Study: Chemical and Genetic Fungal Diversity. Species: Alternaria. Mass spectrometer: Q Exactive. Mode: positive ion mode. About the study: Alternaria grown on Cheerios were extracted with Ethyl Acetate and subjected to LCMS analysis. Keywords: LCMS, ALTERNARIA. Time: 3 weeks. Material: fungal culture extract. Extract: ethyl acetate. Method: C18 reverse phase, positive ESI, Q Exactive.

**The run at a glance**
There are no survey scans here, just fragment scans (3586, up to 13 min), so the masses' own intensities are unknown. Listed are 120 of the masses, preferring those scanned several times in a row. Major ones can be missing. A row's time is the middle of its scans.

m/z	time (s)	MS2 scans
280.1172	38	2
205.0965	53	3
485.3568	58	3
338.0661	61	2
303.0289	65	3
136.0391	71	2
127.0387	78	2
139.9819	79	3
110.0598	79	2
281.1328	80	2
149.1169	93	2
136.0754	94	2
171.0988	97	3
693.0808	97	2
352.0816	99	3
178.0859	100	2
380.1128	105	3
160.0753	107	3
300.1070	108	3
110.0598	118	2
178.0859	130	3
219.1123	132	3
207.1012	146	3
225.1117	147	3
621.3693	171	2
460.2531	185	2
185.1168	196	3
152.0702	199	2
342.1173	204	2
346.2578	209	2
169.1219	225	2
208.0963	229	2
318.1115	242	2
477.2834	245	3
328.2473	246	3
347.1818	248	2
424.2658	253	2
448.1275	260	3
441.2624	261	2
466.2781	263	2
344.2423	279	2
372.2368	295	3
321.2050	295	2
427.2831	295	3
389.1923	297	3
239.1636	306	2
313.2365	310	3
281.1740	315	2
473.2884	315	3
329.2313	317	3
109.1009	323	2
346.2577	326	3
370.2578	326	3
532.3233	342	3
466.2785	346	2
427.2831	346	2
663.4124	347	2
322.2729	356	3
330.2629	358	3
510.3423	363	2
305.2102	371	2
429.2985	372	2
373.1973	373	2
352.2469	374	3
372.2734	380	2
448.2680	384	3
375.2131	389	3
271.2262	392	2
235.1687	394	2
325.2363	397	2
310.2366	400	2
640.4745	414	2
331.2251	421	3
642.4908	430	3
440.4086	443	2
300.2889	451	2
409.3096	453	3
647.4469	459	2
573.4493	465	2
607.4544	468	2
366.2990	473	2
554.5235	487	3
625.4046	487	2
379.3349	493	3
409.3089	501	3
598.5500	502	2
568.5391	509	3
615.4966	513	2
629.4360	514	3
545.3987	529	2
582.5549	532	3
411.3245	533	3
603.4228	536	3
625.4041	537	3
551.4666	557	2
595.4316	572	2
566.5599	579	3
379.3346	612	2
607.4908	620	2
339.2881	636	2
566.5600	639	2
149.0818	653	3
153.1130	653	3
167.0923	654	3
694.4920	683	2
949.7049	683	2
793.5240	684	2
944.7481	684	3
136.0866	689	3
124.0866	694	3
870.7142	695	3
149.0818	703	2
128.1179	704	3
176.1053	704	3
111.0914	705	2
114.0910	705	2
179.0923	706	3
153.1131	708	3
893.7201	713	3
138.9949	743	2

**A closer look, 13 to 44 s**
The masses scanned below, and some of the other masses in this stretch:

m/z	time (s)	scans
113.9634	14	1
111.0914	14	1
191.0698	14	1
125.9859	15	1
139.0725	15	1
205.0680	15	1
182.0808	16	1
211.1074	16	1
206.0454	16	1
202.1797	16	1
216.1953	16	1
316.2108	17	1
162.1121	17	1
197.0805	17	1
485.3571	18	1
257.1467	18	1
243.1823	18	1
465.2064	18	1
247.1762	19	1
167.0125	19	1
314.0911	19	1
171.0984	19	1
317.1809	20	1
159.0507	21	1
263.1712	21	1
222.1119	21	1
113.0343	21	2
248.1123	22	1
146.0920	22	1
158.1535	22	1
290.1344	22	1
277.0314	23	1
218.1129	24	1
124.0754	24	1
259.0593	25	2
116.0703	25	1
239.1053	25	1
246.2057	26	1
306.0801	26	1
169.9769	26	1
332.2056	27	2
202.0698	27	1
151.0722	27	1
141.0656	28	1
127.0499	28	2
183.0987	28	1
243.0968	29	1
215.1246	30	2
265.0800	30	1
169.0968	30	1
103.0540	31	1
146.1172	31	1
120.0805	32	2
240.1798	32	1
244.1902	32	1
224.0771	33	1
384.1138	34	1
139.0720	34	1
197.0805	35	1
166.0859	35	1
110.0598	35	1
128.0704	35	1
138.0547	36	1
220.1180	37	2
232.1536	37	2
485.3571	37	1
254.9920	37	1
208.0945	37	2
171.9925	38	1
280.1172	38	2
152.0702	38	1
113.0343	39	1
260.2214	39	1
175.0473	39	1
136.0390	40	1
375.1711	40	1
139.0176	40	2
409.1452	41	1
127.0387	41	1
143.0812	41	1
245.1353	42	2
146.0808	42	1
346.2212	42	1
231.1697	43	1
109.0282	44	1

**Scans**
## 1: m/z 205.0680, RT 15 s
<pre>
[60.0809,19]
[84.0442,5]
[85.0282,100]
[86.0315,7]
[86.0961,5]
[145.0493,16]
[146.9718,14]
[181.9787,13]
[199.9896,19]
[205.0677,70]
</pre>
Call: Likely Mannitol, OCC(O)C(O)C(O)C(O)CO or a close isomer (C6H14O6, [M+Na]+). (p = 0.85). Likely class: Organooxygen compounds.
Peaks: 205.0677 C6H14NaO6+ (precursor) | 145.0493 C6H9O4+ | 85.0282 C4H5O2+

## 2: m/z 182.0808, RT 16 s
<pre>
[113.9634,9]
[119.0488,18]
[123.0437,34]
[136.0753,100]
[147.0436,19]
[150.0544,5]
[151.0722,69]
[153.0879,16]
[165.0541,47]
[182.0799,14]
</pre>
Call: [M+H]+ of C9H11NO3; best candidate, uncertain: Tyrosine, NC(Cc1ccc(O)cc1)C(=O)O. (p = 0.65).
Structure candidates for C9H11NO3 [M+H]+, most likely first: Tyrosine, NC(Cc1ccc(O)cc1)C(=O)O (65%) | not listed (35%)
Peaks: 182.0799 C9H12NO3+ (precursor) | 165.0541 C9H9O3+ (NH3 lost) | 150.0544 C8H8NO2+ (CH4O lost) | 147.0436 C9H7O2+ (H2O + NH3 lost) | 136.0753 C8H10NO+ (CH2O2 lost) | 123.0437 C7H7O2+ (C2H5NO lost) | 119.0488 C8H7O+ (CH5NO2 lost)

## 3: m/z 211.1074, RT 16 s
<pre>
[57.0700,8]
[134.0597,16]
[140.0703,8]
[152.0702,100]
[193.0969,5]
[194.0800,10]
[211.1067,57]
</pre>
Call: [M+H]+ of C10H14N2O3; best candidate, uncertain: CC(=O)NCc1c(CO)cnc(C)c1O. (p = 0.61). Likely class: Pyridines and derivatives.
Structure candidates for C10H14N2O3 [M+H]+, most likely first: CC(=O)NCc1c(CO)cnc(C)c1O (61%) | CC(=O)NCc1c(C)cc(C)n(O)c1=O (4%) | CC(=O)OCc1cnc(C)c(O)c1CN (4%) | not listed (31%)
Peaks: 211.1067 C10H15N2O3+ (precursor) | 194.0800 C10H12NO3+ (NH3 lost) | 193.0969 C10H13N2O2+ (H2O lost) | 152.0702 C8H10NO2+ (C2H5NO lost) | 140.0703 C7H10NO2+ (C3H5NO lost) | 134.0597 C8H8NO+ (C2H7NO2 lost) | 57.0700 C4H9+

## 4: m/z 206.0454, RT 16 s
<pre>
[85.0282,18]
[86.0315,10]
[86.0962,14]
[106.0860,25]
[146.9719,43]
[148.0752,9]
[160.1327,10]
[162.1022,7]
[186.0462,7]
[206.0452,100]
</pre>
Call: Likely formula C5H13NO4S ([M+Na]+, ion C5H13NNaO4S+). This scan alone may not settle the call. (p = 0.81).
Structure candidates for C5H13NO4S [M+Na]+, most likely first: choline sulfate, C[N+](C)(C)CCOS(=O)(=O)[O-] (11%) | not listed (89%)
Peaks: 206.0452 C5H13NNaO4S+ (precursor) | 146.9719 C2H4NaO4S+ (C3H9N lost) | 106.0860 C4H12NO2+ (CHNaO2S lost) | 86.0962 C5H12N+ | 85.0282 C4H5O2+

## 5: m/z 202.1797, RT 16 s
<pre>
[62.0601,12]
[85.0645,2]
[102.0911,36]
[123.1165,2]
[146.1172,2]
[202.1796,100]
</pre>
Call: Likely 4-Hydroxy-1-(2-hydroxyethyl)-2,2,6,6-tetramethylpiperidine, CC1(C)CC(O)CC(C)(C)N1CCO (C11H23NO2, [M+H]+). (p = 0.78).
Structure candidates for C11H23NO2 [M+H]+, most likely first: 4-Hydroxy-1-(2-hydroxyethyl)-2,2,6,6-tetramethylpiperidine, CC1(C)CC(O)CC(C)(C)N1CCO (78%) | 1-(2-hydroxyethyl)-2,2,5,6-tetramethylpiperidin-4-ol, CC1C(O)CC(C)(C)N(CCO)C1C (4%) | 1-(2-hydroxyethyl)-2,2,5,5-tetramethylpiperidin-4-ol, CC1(C)CN(CCO)C(C)(C)CC1O (4%) | not listed (14%)
Peaks: 202.1796 C11H24NO2+ (precursor) | 146.1172 C7H16NO2+ (C4H8 lost) | 123.1165 C9H15+ | 102.0911 C5H12NO+ | 85.0645 C5H9O+ | 62.0601 C2H8NO+

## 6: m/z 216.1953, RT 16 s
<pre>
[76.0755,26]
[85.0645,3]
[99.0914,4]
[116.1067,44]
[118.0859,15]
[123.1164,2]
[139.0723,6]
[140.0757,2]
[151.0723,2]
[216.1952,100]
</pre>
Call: Likely formula C12H25NO2 ([M+H]+, ion C12H26NO2+). (p = 0.93).
Structure candidates for C12H25NO2 [M+H]+, most likely first: 1-(2-hydroxypropyl)-2,2,6,6-tetramethylpiperidin-4-ol, CC(O)CN1C(C)(C)CC(O)CC1(C)C (13%) | 1-(3-hydroxypropyl)-2,2,6,6-tetramethylpiperidin-4-ol, CC1(C)CC(O)CC(C)(C)N1CCCO (in silico) (5%) | 1-(2-methoxyethyl)-2,2,6,6-tetramethylpiperidin-4-ol, COCCN1C(C)(C)CC(O)CC1(C)C (3%) | not listed (79%)
Peaks: 216.1952 C12H26NO2+ (precursor) | 123.1164 C9H15+ | 118.0859 C5H12NO2+ (C7H14 lost) | 116.1067 C6H14NO+ | 85.0645 C5H9O+ | 76.0755 C3H10NO+

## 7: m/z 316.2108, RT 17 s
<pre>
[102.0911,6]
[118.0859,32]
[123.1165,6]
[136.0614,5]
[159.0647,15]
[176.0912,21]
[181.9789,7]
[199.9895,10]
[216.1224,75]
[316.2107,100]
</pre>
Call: [M+H]+ of C16H29NO5; best candidate, uncertain: COC(=O)CCC(=O)OCCN1C(C)(C)CC(O)CC1(C)C. (p = 0.62).
Structure candidates for C16H29NO5 [M+H]+, most likely first: COC(=O)CCC(=O)OCCN1C(C)(C)CC(O)CC1(C)C (62%) | C=C(CC(=O)OC)OOCCN1C(C)(C)CC(O)CC1(C)C (6%) | COC(=O)CCC(=O)OCCN1C(C)(C)CCC(O)C1(C)C (3%) | not listed (29%)
Peaks: 316.2107 C16H30NO5+ (precursor) | 216.1224 C10H18NO4+ | 176.0912 C7H14NO4+ | 159.0647 C7H11O4+ | 123.1165 C9H15+ | 118.0859 C5H12NO2+ | 102.0911 C5H12NO+

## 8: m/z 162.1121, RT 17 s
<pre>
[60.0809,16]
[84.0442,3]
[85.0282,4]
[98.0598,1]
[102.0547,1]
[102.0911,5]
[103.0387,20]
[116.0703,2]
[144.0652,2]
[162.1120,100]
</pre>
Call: Ion formula C7H16NO3+; adduct and structure open. (p = 1.00).
Peaks: 162.1120 C7H16NO3+ (precursor) | 116.0703 C5H10NO2+ (C2H6O lost) | 103.0387 C4H7O3+ (C3H9N lost) | 102.0911 C5H12NO+ (C2H4O2 lost) | 102.0547 C4H8NO2+ (C3H8O lost) | 98.0598 C5H8NO+ | 85.0282 C4H5O2+ | 84.0442 C4H6NO+ | 60.0809 C3H10N+

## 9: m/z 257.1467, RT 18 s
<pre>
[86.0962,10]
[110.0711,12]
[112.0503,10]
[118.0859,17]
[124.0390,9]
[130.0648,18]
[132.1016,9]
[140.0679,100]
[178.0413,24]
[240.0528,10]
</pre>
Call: Ion formula C10H22N2NaO4+; adduct and structure open. This scan alone may not settle the call. (p = 0.91).
Peaks: 140.0679 C5H11NNaO2+ | 132.1016 C6H14NO2+ | 130.0648 C9H8N+ | 124.0390 C6H6NO2+ | 118.0859 C5H12NO2+ | 86.0962 C5H12N+

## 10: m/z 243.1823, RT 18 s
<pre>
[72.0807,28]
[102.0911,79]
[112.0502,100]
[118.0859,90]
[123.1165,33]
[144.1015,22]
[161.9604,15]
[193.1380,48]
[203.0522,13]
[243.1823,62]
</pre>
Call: Small ions: 144.1015 C7H14NO2+, 123.1165 C9H15+, 118.0859 C5H12NO2+, 112.0502 C4H6N3O+, 102.0911 C5H12NO+, 72.0807 C4H10N+. No confident formula. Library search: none.

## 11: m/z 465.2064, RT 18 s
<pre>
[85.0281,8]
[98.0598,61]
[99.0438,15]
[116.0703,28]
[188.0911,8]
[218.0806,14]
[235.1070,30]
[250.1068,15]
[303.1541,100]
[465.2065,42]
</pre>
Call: Tentatively COC1=C(NC(CCC(N)=O)COC2OC(CO)C(O)C(O)C2O)CC(O)(CO)CC1=O or a related isomer (C19H32N2O11, [M+H]+). (p = 0.52).
Structure candidates for C19H32N2O11 [M+H]+, most likely first: COC1=C(NC(CCC(N)=O)COC2OC(CO)C(O)C(O)C2O)CC(O)(CO)CC1=O (26%) | COC1=C(NC(CCC(N)=O)COC2C(CO)OC(O)C(O)C2O)CC(O)(CO)CC1=O (13%) | not listed (61%)
Peaks: 465.2065 C19H33N2O11+ (precursor) | 303.1541 C13H23N2O6+ | 250.1068 C13H16NO4+ | 235.1070 C12H15N2O3+ | 218.0806 C12H12NO3+ | 188.0911 C8H14NO4+ | 116.0703 C5H10NO2+ | 99.0438 C5H7O2+ | 98.0598 C5H8NO+ | 85.0281 C4H5O2+

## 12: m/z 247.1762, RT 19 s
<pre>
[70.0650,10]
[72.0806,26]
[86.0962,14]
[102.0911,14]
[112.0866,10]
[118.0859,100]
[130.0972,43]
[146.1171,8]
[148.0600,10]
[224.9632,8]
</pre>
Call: Small ions: 146.1171 C7H16NO2+, 130.0972 C5H12N3O+, 118.0859 C5H12NO2+, 112.0866 C5H10N3+, 102.0911 C5H12NO+, 86.0962 C5H12N+, 72.0806 C4H10N+, 70.0650 C4H8N+. Ranked ion formulas (unconfirmed): C10H23N4O3+ 0.08. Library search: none.

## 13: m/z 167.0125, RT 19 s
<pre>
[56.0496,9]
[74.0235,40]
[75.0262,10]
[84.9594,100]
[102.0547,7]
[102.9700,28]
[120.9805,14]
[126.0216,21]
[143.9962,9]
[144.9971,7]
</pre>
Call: Likely inorganic or metal-containing ion. This scan alone may not settle the call. (p = 0.78)

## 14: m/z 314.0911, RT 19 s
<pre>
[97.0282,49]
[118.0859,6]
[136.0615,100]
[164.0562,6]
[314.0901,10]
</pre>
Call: C11H15N5O4S, seen as [M+H]+. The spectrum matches 5'-Deoxy-5'-(methylsulfinyl)adenosine, CS(=O)CC1OC(n2cnc3c(N)ncnc32)C(O)C1O (MSI level 2).
Peaks: 314.0901 C11H16N5O4S+ (precursor) | 164.0562 C6H6N5O+ | 136.0615 C5H6N5+ protonated adenine | 97.0282 C5H5O2+

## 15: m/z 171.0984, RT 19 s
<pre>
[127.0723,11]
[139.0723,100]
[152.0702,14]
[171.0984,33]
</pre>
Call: Likely 2-N-(methoxymethyl)-1,3,5-triazine-2,4,6-triamine, COCNc1nc(N)nc(N)n1 (C5H10N6O, [M+H]+). (p = 0.73).
Structure candidates for C5H10N6O [M+H]+, most likely first: 2-N-(methoxymethyl)-1,3,5-triazine-2,4,6-triamine, COCNc1nc(N)nc(N)n1 (73%) | not listed (27%)

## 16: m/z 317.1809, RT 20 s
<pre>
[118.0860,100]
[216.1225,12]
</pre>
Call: Tentative composition C13H25N4O5+. (p = 0.51).
Peaks: 216.1225 C10H18NO4+ | 118.0860 C5H12NO2+

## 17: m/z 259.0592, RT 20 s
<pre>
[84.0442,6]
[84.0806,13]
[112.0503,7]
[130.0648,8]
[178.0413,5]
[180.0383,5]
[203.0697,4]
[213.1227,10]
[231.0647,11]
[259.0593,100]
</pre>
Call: Mass differences fit CO to 231.0647. Small ions: 112.0503 C4H6N3O+, 84.0806 C5H10N+, 84.0442 C4H6NO+. Commonly read as 84.0806 (lysine or pipecolate immonium), 84.0442 (glutamate or glutamine fragment), though other structures fit. No confident formula. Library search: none.

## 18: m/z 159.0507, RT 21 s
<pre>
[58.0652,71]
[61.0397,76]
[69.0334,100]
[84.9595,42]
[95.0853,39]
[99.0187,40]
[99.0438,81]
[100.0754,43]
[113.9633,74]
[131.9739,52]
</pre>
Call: Likely formula C4H6N4O3 ([M+H]+, ion C4H7N4O3+).

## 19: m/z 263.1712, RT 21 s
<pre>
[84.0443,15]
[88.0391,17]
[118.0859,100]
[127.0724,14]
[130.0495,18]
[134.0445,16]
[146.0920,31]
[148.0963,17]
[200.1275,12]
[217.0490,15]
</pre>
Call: Small ions: 148.0963 C6H14NO3+, 146.0920 C5H12N3O2+, 130.0495 C5H8NO3+, 118.0859 C5H12NO2+, 88.0391 C3H6NO2+, 84.0443 C4H6NO+. Commonly read as 84.0443 (glutamate or glutamine fragment), though other structures fit. No confident formula. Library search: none.

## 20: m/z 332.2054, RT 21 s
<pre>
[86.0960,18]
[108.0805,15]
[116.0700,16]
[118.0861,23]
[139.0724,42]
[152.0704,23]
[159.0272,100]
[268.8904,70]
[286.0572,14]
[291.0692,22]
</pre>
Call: Tentative composition C16H30NO6+. This scan alone may not settle the call.

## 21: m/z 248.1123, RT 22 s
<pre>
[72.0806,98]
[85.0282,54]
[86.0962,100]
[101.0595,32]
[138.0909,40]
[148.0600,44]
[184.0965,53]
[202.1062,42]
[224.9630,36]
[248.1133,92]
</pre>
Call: acylcarnitine; CAR 3:1;O2; C10H17NO6; [M+H]+.
Peaks: 248.1133 C10H18NO6+ (precursor) | 202.1062 C9H16NO4+ (CH2O2 lost) | 184.0965 C9H14NO3+ (CH2O2 + H2O lost) | 148.0600 C5H10NO4+ | 138.0909 C8H12NO+ | 101.0595 C5H9O2+ | 86.0962 C5H12N+ | 85.0282 C4H5O2+ | 72.0806 C4H10N+

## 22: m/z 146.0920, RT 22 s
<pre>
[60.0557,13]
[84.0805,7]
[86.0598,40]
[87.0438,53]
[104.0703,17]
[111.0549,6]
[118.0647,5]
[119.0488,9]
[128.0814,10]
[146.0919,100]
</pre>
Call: C5H11N3O2, seen as [M+H]+. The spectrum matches 4-guanidinobutanoic acid, N=C(N)NCCCC(=O)O (MSI level 2).
Peaks: 146.0919 C5H12N3O2+ (precursor) | 128.0814 C5H10N3O+ (H2O lost) | 111.0549 C5H7N2O+ (H2O + NH3 lost) | 104.0703 C4H10NO2+ (CH2N2 lost) | 87.0438 C4H7O2+ (CH5N3 lost) | 86.0598 C4H8NO+ (CH4N2O lost)

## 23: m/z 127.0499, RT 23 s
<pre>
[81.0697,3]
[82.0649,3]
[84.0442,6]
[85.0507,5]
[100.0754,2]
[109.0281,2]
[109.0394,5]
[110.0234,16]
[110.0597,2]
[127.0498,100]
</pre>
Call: Likely Thymine, Cc1cnc(O)nc1O (C5H6N2O2, [M+H]+). (p = 0.84).
Structure candidates for C5H6N2O2 [M+H]+, most likely first: Thymine, Cc1cnc(O)nc1O (84%) | not listed (16%)
Peaks: 127.0498 C5H7N2O2+ (precursor) | 110.0234 C5H4NO2+ (NH3 lost) | 109.0394 C5H5N2O+ (H2O lost) | 84.0442 C4H6NO+ (HNCO lost)

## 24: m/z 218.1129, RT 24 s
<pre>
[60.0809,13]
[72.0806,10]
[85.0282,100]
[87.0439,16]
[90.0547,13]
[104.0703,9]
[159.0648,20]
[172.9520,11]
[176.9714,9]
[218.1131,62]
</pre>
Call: Likely formula C8H15N3O4 ([M+H]+, ion C8H16N3O4+). (p = 0.85).
Structure candidates for C8H15N3O4 [M+H]+, most likely first: Acetylcitrulline, CC(=O)NC(CCCNC(N)=O)C(=O)O (14%) | not listed (86%)
Peaks: 218.1131 C8H16N3O4+ (precursor) | 159.0648 C7H11O4+ (CH5N3 lost) | 104.0703 C4H10NO2+ | 90.0547 C3H8NO2+ | 87.0439 C4H7O2+ | 85.0282 C4H5O2+ | 72.0806 C4H10N+ | 60.0809 C3H10N+

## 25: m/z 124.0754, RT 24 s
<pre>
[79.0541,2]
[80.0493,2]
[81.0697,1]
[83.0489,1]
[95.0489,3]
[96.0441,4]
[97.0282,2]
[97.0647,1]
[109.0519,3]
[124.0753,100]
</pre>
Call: Likely formula C7H9NO ([M+H]+, ion C7H10NO+). (p = 0.93).
Peaks: 124.0753 C7H10NO+ (precursor) | 109.0519 C6H7NO+• | 97.0647 C6H9O+ (HCN lost) | 96.0441 C5H6NO+ (C2H4 lost) | 95.0489 C6H7O+ (CH3N lost) | 83.0489 C5H7O+ (C2H3N lost) | 81.0697 C6H9+ (HNCO lost) | 80.0493 C5H6N+ (C2H4O lost) | 79.0541 C6H7+ (CH3NO lost)

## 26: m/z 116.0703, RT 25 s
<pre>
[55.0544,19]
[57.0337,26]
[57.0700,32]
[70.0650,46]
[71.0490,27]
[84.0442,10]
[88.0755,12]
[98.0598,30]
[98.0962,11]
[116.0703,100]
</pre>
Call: Tentative composition C5H10NO2+. (p = 0.86).
Peaks: 116.0703 C5H10NO2+ (precursor) | 98.0598 C5H8NO+ (H2O lost) | 88.0755 C4H10NO+ (CO lost) | 84.0442 C4H6NO+ (CH4O lost) | 71.0490 C4H7O+ (CH3NO lost) | 70.0650 C4H8N+ (CH2O2 lost) | 57.0700 C4H9+ (CHNO2 lost) | 57.0337 C3H5O+ (C2H5NO lost) | 55.0544 C4H7+ (CH3NO2 lost)

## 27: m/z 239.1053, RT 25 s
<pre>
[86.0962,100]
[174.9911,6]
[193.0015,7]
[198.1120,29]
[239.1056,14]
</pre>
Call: Tentative composition C8H19N2O4S+. (p = 0.51).
Peaks: 239.1056 C8H19N2O4S+ (precursor) | 86.0962 C5H12N+

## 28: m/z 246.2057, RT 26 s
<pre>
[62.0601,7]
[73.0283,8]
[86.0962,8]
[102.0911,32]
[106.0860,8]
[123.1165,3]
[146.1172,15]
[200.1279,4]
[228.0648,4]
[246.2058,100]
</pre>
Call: Tentative composition C13H28NO3+. (p = 0.81).
Structure candidates for C13H27NO3 [M+H]+, most likely first: CC1(C)CC(O)CC(C)(C)N1CCOCCO (in silico) (7%) | CC(C)(O)CON1C(C)(C)CC(O)CC1(C)C (4%) | not listed (89%)
Peaks: 246.2058 C13H28NO3+ (precursor) | 146.1172 C7H16NO2+ | 123.1165 C9H15+ | 106.0860 C4H12NO2+ | 102.0911 C5H12NO+ | 86.0962 C5H12N+ | 73.0283 C3H5O2+ | 62.0601 C2H8NO+

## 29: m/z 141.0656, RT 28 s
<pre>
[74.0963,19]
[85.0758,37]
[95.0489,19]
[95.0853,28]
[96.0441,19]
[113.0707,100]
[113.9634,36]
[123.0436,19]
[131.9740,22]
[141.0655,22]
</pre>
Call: Likely formula C6H8N2O2 ([M+H]+, ion C6H9N2O2+).

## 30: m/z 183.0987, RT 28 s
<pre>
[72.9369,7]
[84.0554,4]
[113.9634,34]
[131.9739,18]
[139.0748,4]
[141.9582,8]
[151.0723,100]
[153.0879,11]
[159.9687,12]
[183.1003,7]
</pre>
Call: Ion formula C6H11N6O+; adduct and structure open. Possibly formed in the source. (p = 0.93).
Peaks: 183.1003 C6H11N6O+ (precursor) | 84.0554 C3H6N3+ (C3H5N3O lost)

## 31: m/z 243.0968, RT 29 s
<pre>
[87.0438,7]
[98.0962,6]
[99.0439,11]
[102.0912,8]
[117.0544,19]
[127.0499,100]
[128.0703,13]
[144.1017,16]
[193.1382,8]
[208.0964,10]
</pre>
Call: Likely formula C10H14N2O5 ([M+H]+, ion C10H15N2O5+). (p = 0.98).
Structure candidates for C10H14N2O5 [M+H]+, most likely first: Thymidine, Cc1cn(C2CC(O)C(CO)O2)c(=O)[nH]c1=O (14%) | not listed (86%)
Peaks: 144.1017 C7H14NO2+ (C3HNO3 lost) | 128.0703 C6H10NO2+ | 127.0499 C5H7N2O2+ | 117.0544 C5H9O3+ | 102.0912 C5H12NO+ | 99.0439 C5H7O2+ | 98.0962 C6H12N+ | 87.0438 C4H7O2+

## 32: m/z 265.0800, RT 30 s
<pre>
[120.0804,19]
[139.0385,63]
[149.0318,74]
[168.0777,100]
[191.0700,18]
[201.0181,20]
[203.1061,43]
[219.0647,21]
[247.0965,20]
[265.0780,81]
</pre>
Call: Likely formula C10H14N2O5 ([M+Na]+, ion C10H14N2NaO5+). (p = 0.71).
Structure candidates for C10H14N2O5 [M+Na]+, most likely first: Thymidine, Cc1cn(C2CC(O)C(CO)O2)c(=O)[nH]c1=O (18%) | not listed (82%)
Peaks: 265.0780 C10H14N2NaO5+ (precursor) | 168.0777 C9H12O3+• | 149.0318 C5H6N2NaO2+ | 139.0385 C7H7O3+ | 120.0804 C8H10N+

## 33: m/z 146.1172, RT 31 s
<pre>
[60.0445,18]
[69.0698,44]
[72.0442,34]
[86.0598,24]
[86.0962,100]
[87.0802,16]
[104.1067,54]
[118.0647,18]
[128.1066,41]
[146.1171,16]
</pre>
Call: Ion formula C7H16NO2+; adduct and structure open. (p = 1.00).
Peaks: 146.1171 C7H16NO2+ (precursor) | 128.1066 C7H14NO+ (H2O lost) | 104.1067 C5H14NO+ (C2H2O lost) | 87.0802 C5H11O+ (C2H5NO lost) | 86.0962 C5H12N+ (C2H4O2 lost) | 86.0598 C4H8NO+ (C3H8O lost) | 72.0442 C3H6NO+ (C4H10O lost) | 69.0698 C5H9+ (C2H7NO2 lost) | 60.0445 C2H6NO+ (C5H10O lost)

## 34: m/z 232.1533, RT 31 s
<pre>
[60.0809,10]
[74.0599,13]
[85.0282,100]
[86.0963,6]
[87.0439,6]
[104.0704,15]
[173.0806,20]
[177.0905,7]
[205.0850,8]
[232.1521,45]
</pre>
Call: [M+H]+ of CAR 4:0, C11H21NO4 (rule-based lipid annotation). The spectrum gives chain length, not branching or attachment site.
Peaks: 232.1521 C11H22NO4+ (precursor) | 173.0806 C8H13O4+ (C3H9N lost) | 104.0704 C4H10NO2+ | 87.0439 C4H7O2+ | 86.0963 C5H12N+ | 85.0282 C4H5O2+ | 74.0599 C3H8NO+ | 60.0809 C3H10N+

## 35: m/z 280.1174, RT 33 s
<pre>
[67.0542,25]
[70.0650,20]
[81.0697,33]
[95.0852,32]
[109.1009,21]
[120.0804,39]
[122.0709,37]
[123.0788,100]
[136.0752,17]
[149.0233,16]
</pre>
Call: Tentative composition C14H18NO5+. (p = 0.59).
Peaks: 149.0233 C8H5O3+ | 136.0752 C8H10NO+ | 120.0804 C8H10N+ | 109.1009 C8H13+ | 95.0852 C7H11+ | 81.0697 C6H9+ | 70.0650 C4H8N+ | 67.0542 C5H7+

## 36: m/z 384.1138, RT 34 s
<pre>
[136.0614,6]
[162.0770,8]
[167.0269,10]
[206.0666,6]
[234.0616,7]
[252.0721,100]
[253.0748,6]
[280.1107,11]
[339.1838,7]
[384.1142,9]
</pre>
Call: [M+H]+, C14H17N5O8, O=C(O)CC(Nc1ncnc2c1ncn2C1OC(CO)C(O)C1O)C(=O)O, S-N6-succinyladenosine [level 2].
Peaks: 384.1142 C14H18N5O8+ (precursor) | 252.0721 C9H10N5O4+ | 234.0616 C9H8N5O3+ | 206.0666 C8H8N5O2+ | 162.0770 C7H8N5+ | 136.0614 C5H6N5+ protonated adenine

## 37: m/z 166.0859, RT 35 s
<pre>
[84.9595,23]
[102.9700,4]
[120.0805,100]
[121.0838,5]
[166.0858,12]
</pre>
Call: Ion formula C9H12NO2+; adduct and structure open. Possibly formed in the source. (p = 1.00).
Peaks: 166.0858 C9H12NO2+ (precursor) | 120.0805 C8H10N+ (CH2O2 lost)

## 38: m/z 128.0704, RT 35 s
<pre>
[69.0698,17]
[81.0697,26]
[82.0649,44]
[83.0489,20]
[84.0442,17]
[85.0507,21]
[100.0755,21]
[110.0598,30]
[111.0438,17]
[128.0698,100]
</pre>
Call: Ion formula C6H10NO2+; adduct and structure open. (p = 1.00).
Peaks: 128.0698 C6H10NO2+ (precursor) | 111.0438 C6H7O2+ (NH3 lost) | 110.0598 C6H8NO+ (H2O lost) | 100.0755 C5H10NO+ (CO lost) | 84.0442 C4H6NO+ (C2H4O lost) | 83.0489 C5H7O+ (CH3NO lost) | 82.0649 C5H8N+ (CH2O2 lost) | 69.0698 C5H9+ (CHNO2 lost)

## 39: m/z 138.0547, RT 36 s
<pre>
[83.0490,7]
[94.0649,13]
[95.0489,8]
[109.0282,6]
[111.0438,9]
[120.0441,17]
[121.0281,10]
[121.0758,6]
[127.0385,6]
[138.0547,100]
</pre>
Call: Ion formula C7H8NO2+; adduct and structure open. (p = 1.00).
Peaks: 138.0547 C7H8NO2+ (precursor) | 121.0281 C7H5O2+ (NH3 lost) | 120.0441 C7H6NO+ (H2O lost) | 111.0438 C6H7O2+ (HCN lost) | 109.0282 C6H5O2+ (CH3N lost) | 95.0489 C6H7O+ (HNCO lost) | 94.0649 C6H8N+ (CO2 lost) | 83.0490 C5H7O+ (C2HNO lost)

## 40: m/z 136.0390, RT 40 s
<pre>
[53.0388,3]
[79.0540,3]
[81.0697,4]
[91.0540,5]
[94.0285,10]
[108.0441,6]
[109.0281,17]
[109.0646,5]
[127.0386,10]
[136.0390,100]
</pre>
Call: Ion formula C7H6NO2+; adduct and structure open. (p = 0.98).
Peaks: 136.0390 C7H6NO2+ (precursor) | 109.0281 C6H5O2+ (HCN lost) | 108.0441 C6H6NO+ (CO lost) | 94.0285 C5H4NO+ (C2H2O lost) | 53.0388 C4H5+ (C3HNO2 lost)

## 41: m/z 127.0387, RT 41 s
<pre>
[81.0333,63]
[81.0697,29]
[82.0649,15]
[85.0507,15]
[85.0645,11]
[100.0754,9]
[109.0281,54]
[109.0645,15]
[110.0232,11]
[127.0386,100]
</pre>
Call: Ion formula C6H7O3+; adduct and structure open. (p = 1.00).
Peaks: 127.0386 C6H7O3+ (precursor) | 109.0281 C6H5O2+ (H2O lost) | 81.0333 C5H5O+ (CH2O2 lost)

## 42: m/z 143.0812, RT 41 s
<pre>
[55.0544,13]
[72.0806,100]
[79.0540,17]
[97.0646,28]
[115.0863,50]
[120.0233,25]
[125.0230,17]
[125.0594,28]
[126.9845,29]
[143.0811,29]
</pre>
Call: Likely formula C6H10N2O2 ([M+H]+, ion C6H11N2O2+). (p = 0.97).
Structure candidates for C6H10N2O2 [M+H]+, most likely first: AC1LGXVR, CC(C)C1NC(=O)NC1=O (24%) | not listed (76%)
Peaks: 143.0811 C6H11N2O2+ (precursor) | 115.0863 C5H11N2O+ (CO lost) | 72.0806 C4H10N+ (C2HNO2 lost) | 55.0544 C4H7+ (C2H4N2O2 lost)

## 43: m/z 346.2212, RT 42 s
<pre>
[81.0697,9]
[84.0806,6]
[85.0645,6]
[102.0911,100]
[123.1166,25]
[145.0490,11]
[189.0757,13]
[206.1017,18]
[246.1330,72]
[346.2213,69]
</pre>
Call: Likely formula C17H31NO6 ([M+H]+, ion C17H32NO6+). (p = 0.99).
Structure candidates for C17H31NO6 [M+H]+, most likely first: CC1(C)CC(O)CC(C)(C)N1CCOC(=O)CCC(=O)OCCO (in silico) (16%) | COC(=O)CC(OCCN1C(C)(C)CC(O)CC1(C)C)C(=O)OC (3%) | not listed (81%)
Peaks: 346.2213 C17H32NO6+ (precursor) | 246.1330 C11H20NO5+ | 206.1017 C8H16NO5+ | 189.0757 C8H13O5+ | 145.0490 C6H9O4+ | 123.1166 C9H15+ | 102.0911 C5H12NO+ | 85.0645 C5H9O+ | 84.0806 C5H10N+ | 81.0697 C6H9+

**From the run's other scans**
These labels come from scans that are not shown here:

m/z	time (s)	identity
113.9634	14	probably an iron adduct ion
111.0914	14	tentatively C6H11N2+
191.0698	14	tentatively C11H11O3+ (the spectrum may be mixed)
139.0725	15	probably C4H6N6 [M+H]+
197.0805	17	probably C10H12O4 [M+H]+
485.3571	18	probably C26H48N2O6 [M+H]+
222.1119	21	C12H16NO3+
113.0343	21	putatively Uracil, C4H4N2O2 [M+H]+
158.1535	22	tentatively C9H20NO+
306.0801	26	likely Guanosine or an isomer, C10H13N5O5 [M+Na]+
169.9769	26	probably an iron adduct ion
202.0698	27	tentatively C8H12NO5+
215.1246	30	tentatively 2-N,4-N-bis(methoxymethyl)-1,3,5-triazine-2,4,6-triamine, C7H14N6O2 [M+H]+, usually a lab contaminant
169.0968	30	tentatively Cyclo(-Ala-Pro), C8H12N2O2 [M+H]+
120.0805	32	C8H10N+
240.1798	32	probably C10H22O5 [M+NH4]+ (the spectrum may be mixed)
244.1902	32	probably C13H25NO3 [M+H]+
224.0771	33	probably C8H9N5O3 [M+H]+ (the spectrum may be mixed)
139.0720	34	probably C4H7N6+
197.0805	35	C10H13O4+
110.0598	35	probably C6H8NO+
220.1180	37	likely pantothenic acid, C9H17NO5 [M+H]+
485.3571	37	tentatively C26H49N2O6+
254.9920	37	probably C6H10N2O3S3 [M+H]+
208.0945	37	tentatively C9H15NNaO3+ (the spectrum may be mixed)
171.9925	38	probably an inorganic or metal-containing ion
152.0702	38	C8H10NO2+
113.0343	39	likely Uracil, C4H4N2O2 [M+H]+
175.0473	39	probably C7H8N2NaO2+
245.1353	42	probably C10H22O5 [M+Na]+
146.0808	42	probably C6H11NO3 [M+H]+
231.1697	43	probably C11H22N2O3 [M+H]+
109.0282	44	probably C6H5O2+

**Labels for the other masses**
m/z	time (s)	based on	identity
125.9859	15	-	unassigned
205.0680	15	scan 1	likely Mannitol or an isomer, C6H14O6 [M+Na]+
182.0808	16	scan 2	tentatively Tyrosine, C9H11NO3 [M+H]+
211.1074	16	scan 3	tentatively CC(=O)NCc1c(CO)cnc(C)c1O, C10H14N2O3 [M+H]+
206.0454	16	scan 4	probably C5H13NO4S [M+Na]+
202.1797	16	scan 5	likely 4-Hydroxy-1-(2-hydroxyethyl)-2,2,6,6-tetramethylpiperidine, C11H23NO2 [M+H]+, usually a lab contaminant
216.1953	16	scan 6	probably C12H25NO2 [M+H]+
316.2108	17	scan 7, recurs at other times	tentatively COC(=O)CCC(=O)OCCN1C(C)(C)CC(O)CC1(C)C, C16H29NO5 [M+H]+, usually a lab contaminant (perhaps background, or a peak's tail)
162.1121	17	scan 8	C7H16NO3+
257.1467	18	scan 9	probably C10H22N2NaO4+
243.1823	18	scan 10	unassigned
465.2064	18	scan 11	tentatively COC1=C(NC(CCC(N)=O)COC2OC(CO)C(O)C(O)C2O)CC(O)(CO)CC1=O or an isomer, C19H32N2O11 [M+H]+
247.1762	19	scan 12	unassigned
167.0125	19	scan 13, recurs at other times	probably an inorganic or metal-containing ion (perhaps background, or a peak's tail)
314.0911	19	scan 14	putatively 5'-Deoxy-5'-(methylsulfinyl)adenosine, C11H15N5O4S [M+H]+
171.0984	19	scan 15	likely 2-N-(methoxymethyl)-1,3,5-triazine-2,4,6-triamine, C5H10N6O [M+H]+
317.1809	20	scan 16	tentatively C13H25N4O5+
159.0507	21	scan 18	probably C4H6N4O3 [M+H]+
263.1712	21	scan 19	unassigned
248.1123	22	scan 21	CAR 3:1;O2, C10H17NO6 [M+H]+
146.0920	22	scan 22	putatively 4-guanidinobutanoic acid, C5H11N3O2 [M+H]+
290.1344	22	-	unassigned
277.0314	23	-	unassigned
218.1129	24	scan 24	probably C8H15N3O4 [M+H]+
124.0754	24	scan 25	probably C7H9NO [M+H]+
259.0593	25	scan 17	unassigned
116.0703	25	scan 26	tentatively C5H10NO2+
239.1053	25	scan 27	tentatively C8H19N2O4S+
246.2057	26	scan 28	tentatively C13H28NO3+
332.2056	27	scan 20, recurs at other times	tentatively C16H30NO6+ (perhaps background, or a peak's tail)
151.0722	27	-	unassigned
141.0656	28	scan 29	probably C6H8N2O2 [M+H]+
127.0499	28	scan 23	likely Thymine, C5H6N2O2 [M+H]+
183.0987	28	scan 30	probably C6H11N6O+
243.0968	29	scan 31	probably C10H14N2O5 [M+H]+
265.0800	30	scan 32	probably C10H14N2O5 [M+Na]+
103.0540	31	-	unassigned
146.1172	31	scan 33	C7H16NO2+
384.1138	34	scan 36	putatively S-N6-succinyladenosine, C14H17N5O8 [M+H]+
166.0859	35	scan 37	C9H12NO2+
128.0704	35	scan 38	C6H10NO2+
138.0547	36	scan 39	C7H8NO2+
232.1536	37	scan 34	CAR 4:0, C11H21NO4 [M+H]+
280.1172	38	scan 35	tentatively C14H18NO5+
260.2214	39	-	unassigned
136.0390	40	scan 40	C7H6NO2+
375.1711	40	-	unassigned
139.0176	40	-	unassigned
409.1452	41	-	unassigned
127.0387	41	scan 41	C6H7O3+
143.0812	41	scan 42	probably C6H10N2O2 [M+H]+
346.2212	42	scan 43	probably C17H31NO6 [M+H]+